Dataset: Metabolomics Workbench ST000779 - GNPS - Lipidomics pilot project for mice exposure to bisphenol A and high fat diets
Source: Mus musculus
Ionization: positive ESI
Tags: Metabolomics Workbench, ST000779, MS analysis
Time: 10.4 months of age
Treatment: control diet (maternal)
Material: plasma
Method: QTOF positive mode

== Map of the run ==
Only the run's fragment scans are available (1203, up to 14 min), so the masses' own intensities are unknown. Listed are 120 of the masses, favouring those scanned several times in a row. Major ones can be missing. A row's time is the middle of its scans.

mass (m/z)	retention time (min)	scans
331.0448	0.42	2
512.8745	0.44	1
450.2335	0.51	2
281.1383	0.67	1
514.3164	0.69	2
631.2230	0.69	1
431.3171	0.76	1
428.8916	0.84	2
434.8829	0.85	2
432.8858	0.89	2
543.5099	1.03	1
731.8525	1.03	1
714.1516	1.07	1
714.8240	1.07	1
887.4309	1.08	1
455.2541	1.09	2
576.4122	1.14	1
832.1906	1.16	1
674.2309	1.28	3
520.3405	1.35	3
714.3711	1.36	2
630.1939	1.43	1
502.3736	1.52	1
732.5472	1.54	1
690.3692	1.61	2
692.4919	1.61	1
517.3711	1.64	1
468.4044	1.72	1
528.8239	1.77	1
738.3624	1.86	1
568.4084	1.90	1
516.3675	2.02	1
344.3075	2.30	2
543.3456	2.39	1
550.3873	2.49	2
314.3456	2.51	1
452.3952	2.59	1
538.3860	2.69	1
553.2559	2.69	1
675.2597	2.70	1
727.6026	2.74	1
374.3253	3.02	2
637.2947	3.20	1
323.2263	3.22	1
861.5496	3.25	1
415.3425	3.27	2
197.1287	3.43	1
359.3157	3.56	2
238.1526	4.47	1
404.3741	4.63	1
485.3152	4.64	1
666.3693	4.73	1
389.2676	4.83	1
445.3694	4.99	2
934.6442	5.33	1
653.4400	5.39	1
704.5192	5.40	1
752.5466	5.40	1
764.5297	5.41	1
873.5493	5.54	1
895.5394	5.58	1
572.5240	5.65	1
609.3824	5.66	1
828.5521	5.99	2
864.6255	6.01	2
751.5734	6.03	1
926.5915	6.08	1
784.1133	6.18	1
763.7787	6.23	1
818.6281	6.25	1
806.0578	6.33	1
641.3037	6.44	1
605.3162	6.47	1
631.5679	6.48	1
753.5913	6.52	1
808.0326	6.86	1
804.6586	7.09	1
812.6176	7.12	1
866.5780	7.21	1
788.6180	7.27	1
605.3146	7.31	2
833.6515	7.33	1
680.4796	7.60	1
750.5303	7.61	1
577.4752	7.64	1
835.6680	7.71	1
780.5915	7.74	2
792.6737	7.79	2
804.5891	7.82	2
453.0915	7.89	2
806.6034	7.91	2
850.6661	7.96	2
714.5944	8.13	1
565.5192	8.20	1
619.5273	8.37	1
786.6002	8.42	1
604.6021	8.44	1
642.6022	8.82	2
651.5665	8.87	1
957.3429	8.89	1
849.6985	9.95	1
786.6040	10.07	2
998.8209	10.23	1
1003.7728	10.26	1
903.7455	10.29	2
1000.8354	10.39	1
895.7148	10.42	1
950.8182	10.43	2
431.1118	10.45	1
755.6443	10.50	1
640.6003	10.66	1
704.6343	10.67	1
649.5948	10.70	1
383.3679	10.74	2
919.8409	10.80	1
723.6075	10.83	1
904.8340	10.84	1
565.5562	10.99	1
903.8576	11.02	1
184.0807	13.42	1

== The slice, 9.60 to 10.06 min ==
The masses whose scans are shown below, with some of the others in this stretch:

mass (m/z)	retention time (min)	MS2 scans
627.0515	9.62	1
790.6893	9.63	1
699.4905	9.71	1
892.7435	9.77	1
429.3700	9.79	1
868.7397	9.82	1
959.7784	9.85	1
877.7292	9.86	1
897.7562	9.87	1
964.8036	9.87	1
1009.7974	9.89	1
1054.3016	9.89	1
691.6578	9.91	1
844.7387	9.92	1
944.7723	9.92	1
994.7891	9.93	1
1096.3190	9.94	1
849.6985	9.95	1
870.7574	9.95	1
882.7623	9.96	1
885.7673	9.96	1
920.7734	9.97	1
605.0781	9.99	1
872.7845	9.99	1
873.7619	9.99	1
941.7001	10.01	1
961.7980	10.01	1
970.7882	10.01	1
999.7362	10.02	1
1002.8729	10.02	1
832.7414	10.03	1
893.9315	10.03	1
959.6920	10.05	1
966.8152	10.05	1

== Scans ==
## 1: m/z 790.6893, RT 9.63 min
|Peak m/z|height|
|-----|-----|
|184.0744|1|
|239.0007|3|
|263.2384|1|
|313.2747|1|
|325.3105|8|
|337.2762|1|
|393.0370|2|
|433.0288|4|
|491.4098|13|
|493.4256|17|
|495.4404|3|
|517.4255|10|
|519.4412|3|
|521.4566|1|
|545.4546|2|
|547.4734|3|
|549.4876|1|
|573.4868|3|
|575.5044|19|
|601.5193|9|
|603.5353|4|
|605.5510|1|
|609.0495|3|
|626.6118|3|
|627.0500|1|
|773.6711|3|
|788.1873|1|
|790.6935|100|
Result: Lipid: TG 46:3 (C49H88O6, [M+NH4]+).
Peaks: 313.2747 = C19H37O3+; 325.3105 = C21H41O2+; 491.4098 = C31H55O4+; 493.4256 = C31H57O4+; 495.4404 = C31H59O4+; 517.4255 = C33H57O4+; 519.4412 = C33H59O4+; 547.4734 = C35H63O4+; 549.4876 = C35H65O4+; 573.4868 = C37H65O4+; 575.5044 = C37H67O4+; 601.5193 = C39H69O4+ (C10H23NO2 lost); 603.5353 = C39H71O4+ (C10H21NO2 lost); 605.5510 = C39H73O4+ (C10H19NO2 lost); 626.6118 = C39H80NO4+ (C10H12O2 lost); 773.6711 = C49H89O6+ (NH3 lost); 790.6935 = C49H92NO6+ (precursor)

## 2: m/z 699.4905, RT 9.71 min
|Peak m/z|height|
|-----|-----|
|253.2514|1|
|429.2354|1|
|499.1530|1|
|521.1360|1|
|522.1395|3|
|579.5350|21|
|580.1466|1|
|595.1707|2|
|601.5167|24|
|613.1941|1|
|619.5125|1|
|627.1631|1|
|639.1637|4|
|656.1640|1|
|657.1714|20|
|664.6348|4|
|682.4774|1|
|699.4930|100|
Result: Likely formula C37H73O8P ([M+Na]+, ion C37H73NaO8P+). Likely class: Glycerophospholipids.
Peaks: 579.5350 = C35H72NaO4+ (C2HO4P lost); 601.5167 = C37H70NaO4+ (H3PO4 lost); 699.4930 = C37H73NaO8P+ (precursor)

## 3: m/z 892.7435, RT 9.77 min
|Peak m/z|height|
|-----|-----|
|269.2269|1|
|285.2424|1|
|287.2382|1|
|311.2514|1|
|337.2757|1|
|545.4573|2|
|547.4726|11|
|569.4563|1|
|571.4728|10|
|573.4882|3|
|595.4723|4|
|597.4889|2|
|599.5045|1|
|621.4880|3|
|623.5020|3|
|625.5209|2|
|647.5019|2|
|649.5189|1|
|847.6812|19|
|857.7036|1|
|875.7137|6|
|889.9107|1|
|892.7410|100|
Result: Level 3: TG 54:8 | C57H94O6 | [M+NH4]+.
Peaks: 337.2757 = C21H37O3+; 545.4573 = C35H61O4+; 547.4726 = C35H63O4+; 571.4728 = C37H63O4+; 573.4882 = C37H65O4+; 595.4723 = C39H63O4+; 597.4889 = C39H65O4+; 621.4880 = C41H65O4+; 623.5020 = C41H67O4+; 625.5209 = C41H69O4+; 647.5019 = C43H67O4+; 649.5189 = C43H69O4+; 847.6812 = C55H91O6+ (C2H7N lost); 875.7137 = C57H95O6+ (NH3 lost); 892.7410 = C57H98NO6+ (precursor)

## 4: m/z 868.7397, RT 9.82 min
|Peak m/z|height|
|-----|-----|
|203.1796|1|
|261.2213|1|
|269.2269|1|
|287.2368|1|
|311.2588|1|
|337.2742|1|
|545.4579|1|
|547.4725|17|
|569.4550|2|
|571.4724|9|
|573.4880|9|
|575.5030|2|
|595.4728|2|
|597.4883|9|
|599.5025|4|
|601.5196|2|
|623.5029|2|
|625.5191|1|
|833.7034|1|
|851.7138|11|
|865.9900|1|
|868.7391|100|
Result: Lipid: TG 52:6 (C55H94O6, [M+NH4]+).
Peaks: 269.2269 = C20H29+; 287.2368 = C20H31O+; 311.2588 = C19H35O3+; 337.2742 = C21H37O3+; 547.4725 = C35H63O4+; 569.4550 = C37H61O4+; 571.4724 = C37H63O4+; 573.4880 = C37H65O4+; 575.5030 = C37H67O4+; 595.4728 = C39H63O4+; 597.4883 = C39H65O4+; 599.5025 = C39H67O4+; 601.5196 = C39H69O4+; 623.5029 = C41H67O4+; 625.5191 = C41H69O4+; 833.7034 = C55H93O5+ (H2O + NH3 lost); 851.7138 = C55H95O6+ (NH3 lost); 868.7391 = C55H98NO6+ (precursor)

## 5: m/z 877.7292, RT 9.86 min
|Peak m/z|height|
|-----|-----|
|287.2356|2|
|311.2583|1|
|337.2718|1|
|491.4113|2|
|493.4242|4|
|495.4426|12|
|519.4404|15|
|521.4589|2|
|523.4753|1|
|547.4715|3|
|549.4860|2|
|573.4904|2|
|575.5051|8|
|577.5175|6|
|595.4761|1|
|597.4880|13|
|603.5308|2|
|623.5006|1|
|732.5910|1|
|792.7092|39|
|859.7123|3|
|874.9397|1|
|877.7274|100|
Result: Tentative composition C57H97O6+. Likely class: Glycerolipids.
Peaks: 491.4113 = C31H55O4+; 493.4242 = C31H57O4+; 495.4426 = C31H59O4+; 519.4404 = C33H59O4+; 521.4589 = C33H61O4+; 547.4715 = C35H63O4+; 549.4860 = C35H65O4+; 573.4904 = C37H65O4+; 575.5051 = C37H67O4+; 577.5175 = C37H69O4+; 597.4880 = C39H65O4+; 877.7274 = C57H97O6+ (precursor)

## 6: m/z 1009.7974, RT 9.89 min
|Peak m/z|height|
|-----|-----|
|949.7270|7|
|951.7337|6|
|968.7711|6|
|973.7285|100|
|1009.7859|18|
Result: Tentative composition C65H105N2O6+. Another ion of the same compound would help confirm this. Some main peaks are unassigned, so the spectrum may be mixed.

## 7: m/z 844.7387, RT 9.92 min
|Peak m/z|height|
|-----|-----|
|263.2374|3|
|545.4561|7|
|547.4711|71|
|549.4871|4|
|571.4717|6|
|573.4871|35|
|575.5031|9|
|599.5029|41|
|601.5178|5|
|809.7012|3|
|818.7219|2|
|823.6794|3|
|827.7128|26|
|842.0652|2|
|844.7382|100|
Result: Lipid: TG 50:4 (C53H94O6, [M+NH4]+).
Peaks: 545.4561 = C35H61O4+; 547.4711 = C35H63O4+; 549.4871 = C35H65O4+; 571.4717 = C37H63O4+; 573.4871 = C37H65O4+; 575.5031 = C37H67O4+; 599.5029 = C39H67O4+; 601.5178 = C39H69O4+; 827.7128 = C53H95O6+ (NH3 lost); 844.7382 = C53H98NO6+ (precursor)

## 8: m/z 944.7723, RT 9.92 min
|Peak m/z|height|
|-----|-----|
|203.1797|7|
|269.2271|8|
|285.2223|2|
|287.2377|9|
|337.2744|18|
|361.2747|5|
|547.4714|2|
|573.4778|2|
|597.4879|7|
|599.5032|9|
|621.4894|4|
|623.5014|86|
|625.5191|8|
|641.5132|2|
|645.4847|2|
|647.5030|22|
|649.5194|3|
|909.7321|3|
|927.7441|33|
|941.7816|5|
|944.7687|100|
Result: triacylglycerol; TG 58:10; C61H98O6; [M+NH4]+.
Peaks: 203.1797 = C15H23+; 269.2271 = C20H29+; 287.2377 = C20H31O+; 337.2744 = C21H37O3+; 361.2747 = C23H37O3+; 597.4879 = C39H65O4+; 599.5032 = C39H67O4+; 621.4894 = C41H65O4+; 623.5014 = C41H67O4+; 625.5191 = C41H69O4+; 647.5030 = C43H67O4+; 909.7321 = C61H97O5+ (H2O + NH3 lost); 927.7441 = C61H99O6+ (NH3 lost); 944.7687 = C61H102NO6+ (precursor)

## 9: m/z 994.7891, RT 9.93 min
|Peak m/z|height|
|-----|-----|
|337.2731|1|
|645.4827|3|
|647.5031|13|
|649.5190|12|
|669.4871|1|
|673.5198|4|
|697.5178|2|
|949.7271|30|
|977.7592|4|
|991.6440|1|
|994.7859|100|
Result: Lipid: TG 62:13 (C65H100O6, [M+NH4]+). Sum composition; the individual chains are not resolved.
Peaks: 647.5031 = C43H67O4+; 649.5190 = C43H69O4+; 673.5198 = C45H69O4+; 697.5178 = C47H69O4+; 949.7271 = C63H97O6+ (C2H7N lost); 977.7592 = C65H101O6+ (NH3 lost); 994.7859 = C65H104NO6+ (precursor)

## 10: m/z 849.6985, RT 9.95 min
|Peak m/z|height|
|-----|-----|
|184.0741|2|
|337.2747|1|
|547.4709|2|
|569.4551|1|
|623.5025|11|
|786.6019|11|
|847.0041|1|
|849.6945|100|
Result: Ion formula C53H94NaO6+; adduct and structure open. Likely class: Glycerolipids. Another ion of the same compound would help confirm this.
Peaks: 337.2747 = C21H37O3+; 849.6945 = C53H94NaO6+ (precursor)

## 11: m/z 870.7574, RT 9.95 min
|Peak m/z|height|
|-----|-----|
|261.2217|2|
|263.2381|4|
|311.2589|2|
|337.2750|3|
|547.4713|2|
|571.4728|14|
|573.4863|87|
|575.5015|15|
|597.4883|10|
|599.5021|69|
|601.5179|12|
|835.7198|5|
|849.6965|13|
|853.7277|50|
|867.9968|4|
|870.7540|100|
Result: Lipid: TG 52:5 (C55H96O6, [M+NH4]+).
Peaks: 263.2381 = C18H31O+; 571.4728 = C37H63O4+; 573.4863 = C37H65O4+; 597.4883 = C39H65O4+; 599.5021 = C39H67O4+; 601.5179 = C39H69O4+; 835.7198 = C55H95O5+ (H2O + NH3 lost); 853.7277 = C55H97O6+ (NH3 lost); 870.7540 = C55H100NO6+ (precursor)

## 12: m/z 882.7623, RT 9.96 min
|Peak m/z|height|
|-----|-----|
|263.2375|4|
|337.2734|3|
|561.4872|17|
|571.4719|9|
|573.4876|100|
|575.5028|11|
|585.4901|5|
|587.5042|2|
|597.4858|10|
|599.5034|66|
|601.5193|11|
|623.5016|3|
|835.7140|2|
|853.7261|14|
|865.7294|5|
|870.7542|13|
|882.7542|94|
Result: Tentative composition C56H100NO6+.
Peaks: 561.4872 = C36H65O4+; 571.4719 = C37H63O4+; 573.4876 = C37H65O4+; 575.5028 = C37H67O4+; 585.4901 = C38H65O4+; 599.5034 = C39H67O4+; 601.5193 = C39H69O4+; 853.7261 = C55H97O6+ (CH3N lost); 865.7294 = C56H97O6+ (NH3 lost); 882.7542 = C56H100NO6+ (precursor)

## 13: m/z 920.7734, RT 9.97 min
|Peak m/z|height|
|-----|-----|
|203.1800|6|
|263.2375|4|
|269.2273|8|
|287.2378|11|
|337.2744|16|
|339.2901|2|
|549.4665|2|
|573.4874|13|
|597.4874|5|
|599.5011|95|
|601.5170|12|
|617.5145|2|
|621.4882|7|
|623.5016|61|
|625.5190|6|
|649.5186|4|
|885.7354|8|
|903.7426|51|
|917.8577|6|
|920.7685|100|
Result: Lipid: TG 56:8 (C59H98O6, [M+NH4]+).
Peaks: 203.1800 = C15H23+; 269.2273 = C20H29+; 287.2378 = C20H31O+; 337.2744 = C21H37O3+; 573.4874 = C37H65O4+; 597.4874 = C39H65O4+; 621.4882 = C41H65O4+; 623.5016 = C41H67O4+; 625.5190 = C41H69O4+; 649.5186 = C43H69O4+; 885.7354 = C59H97O5+ (H2O + NH3 lost); 903.7426 = C59H99O6+ (NH3 lost); 920.7685 = C59H102NO6+ (precursor)

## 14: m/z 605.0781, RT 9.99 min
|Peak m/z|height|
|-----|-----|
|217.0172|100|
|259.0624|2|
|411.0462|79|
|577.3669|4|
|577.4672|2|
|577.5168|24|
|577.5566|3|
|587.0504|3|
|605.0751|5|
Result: Tentative formulas, best first: C18H27N2O17P2+, score 0.14. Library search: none.

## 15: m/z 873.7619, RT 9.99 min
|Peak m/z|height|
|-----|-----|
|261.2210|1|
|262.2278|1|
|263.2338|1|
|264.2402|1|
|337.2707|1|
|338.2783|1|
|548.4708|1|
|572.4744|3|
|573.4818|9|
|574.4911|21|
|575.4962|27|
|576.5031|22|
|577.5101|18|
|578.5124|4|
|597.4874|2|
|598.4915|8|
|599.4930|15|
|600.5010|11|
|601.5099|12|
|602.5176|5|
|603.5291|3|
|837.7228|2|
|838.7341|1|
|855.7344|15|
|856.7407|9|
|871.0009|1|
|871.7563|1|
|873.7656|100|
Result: No formula scored well. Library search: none. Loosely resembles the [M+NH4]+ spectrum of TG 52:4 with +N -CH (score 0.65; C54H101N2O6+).

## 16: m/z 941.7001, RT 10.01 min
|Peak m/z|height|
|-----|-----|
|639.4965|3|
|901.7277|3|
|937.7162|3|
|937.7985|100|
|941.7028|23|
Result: Elutes with scan 13, and the two masses fit one molecule, C59H98O6, as [M+NH4]+ there and [M+K]+ here. That would make the ion C59H98KO6+.

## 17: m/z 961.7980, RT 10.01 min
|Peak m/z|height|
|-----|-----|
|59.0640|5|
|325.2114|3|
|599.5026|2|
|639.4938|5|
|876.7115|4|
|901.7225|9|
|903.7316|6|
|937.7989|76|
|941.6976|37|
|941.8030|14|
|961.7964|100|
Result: Ion formula C61H105N2O6+; adduct and structure open. Another ion of the same compound would help confirm this.

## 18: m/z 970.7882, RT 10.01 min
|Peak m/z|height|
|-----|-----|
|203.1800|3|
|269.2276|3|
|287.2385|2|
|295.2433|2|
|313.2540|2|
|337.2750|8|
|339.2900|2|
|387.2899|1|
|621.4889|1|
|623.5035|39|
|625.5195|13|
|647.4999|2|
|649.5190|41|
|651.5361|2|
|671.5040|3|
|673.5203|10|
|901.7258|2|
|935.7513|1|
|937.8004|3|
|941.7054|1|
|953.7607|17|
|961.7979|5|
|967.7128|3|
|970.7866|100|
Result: Level 3: TG 60:11 | C63H100O6 | [M+NH4]+.
Peaks: 203.1800 = C15H23+; 269.2276 = C20H29+; 287.2385 = C20H31O+; 313.2540 = C22H33O+; 337.2750 = C21H37O3+; 339.2900 = C21H39O3+; 623.5035 = C41H67O4+; 625.5195 = C41H69O4+; 649.5190 = C43H69O4+; 651.5361 = C43H71O4+; 671.5040 = C45H67O4+; 673.5203 = C45H69O4+; 953.7607 = C63H101O6+ (NH3 lost); 970.7866 = C63H104NO6+ (precursor)

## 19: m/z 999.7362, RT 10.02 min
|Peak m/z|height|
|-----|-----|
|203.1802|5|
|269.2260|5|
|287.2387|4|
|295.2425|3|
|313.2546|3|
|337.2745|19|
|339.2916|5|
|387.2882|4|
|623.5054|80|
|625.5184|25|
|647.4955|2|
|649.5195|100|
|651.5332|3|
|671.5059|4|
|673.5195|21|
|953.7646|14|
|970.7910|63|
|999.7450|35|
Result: Tentative composition C65H100NaO6+.
Peaks: 203.1802 = C15H23+; 337.2745 = C21H37O3+; 339.2916 = C21H39O3+; 999.7450 = C65H100NaO6+ (precursor)

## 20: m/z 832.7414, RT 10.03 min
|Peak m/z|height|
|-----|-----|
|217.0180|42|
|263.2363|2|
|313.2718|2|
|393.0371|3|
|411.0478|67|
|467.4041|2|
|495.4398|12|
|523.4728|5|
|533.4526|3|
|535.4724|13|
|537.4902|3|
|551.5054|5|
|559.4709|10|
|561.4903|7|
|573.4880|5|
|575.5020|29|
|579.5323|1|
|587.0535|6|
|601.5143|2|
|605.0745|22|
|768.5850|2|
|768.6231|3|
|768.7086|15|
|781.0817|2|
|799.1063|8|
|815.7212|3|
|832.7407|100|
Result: Tentative composition C52H98NO6+.

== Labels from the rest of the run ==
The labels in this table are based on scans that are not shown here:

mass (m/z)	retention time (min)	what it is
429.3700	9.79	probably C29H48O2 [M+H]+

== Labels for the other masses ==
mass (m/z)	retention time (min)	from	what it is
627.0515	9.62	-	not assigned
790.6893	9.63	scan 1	TG 46:3, C49H88O6 [M+NH4]+
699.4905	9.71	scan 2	probably C37H73O8P [M+Na]+
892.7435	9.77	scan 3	TG 54:8, C57H94O6 [M+NH4]+
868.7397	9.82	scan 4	TG 52:6, C55H94O6 [M+NH4]+
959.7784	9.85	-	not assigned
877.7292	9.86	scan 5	tentatively C57H97O6+
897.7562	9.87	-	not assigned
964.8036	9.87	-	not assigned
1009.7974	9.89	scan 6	tentatively C65H105N2O6+ (the spectrum may be mixed)
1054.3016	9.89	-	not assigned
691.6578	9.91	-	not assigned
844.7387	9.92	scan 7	TG 50:4, C53H94O6 [M+NH4]+
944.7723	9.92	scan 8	TG 58:10, C61H98O6 [M+NH4]+
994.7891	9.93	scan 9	TG 62:13, C65H100O6 [M+NH4]+
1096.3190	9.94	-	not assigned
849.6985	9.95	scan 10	probably C53H94NaO6+
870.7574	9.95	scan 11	TG 52:5, C55H96O6 [M+NH4]+
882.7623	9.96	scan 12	tentatively C56H100NO6+
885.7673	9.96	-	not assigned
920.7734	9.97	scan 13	TG 56:8, C59H98O6 [M+NH4]+
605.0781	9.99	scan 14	not assigned
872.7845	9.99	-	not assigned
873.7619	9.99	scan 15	not assigned
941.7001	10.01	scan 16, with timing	probably [M+K]+ of the molecule that gives 920.7734 (TG 56:8)
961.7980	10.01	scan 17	probably C61H105N2O6+
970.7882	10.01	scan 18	TG 60:11, C63H100O6 [M+NH4]+
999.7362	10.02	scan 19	tentatively C65H100NaO6+
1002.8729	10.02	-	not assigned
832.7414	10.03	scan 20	tentatively C52H98NO6+
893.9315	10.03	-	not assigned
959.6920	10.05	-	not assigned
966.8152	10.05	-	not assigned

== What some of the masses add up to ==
- At 9.97 min, 2 masses probably come from one molecule, TG 56:8 (C59H98O6): 920.7734 [M+NH4]+ and 941.7001 [M+K]+.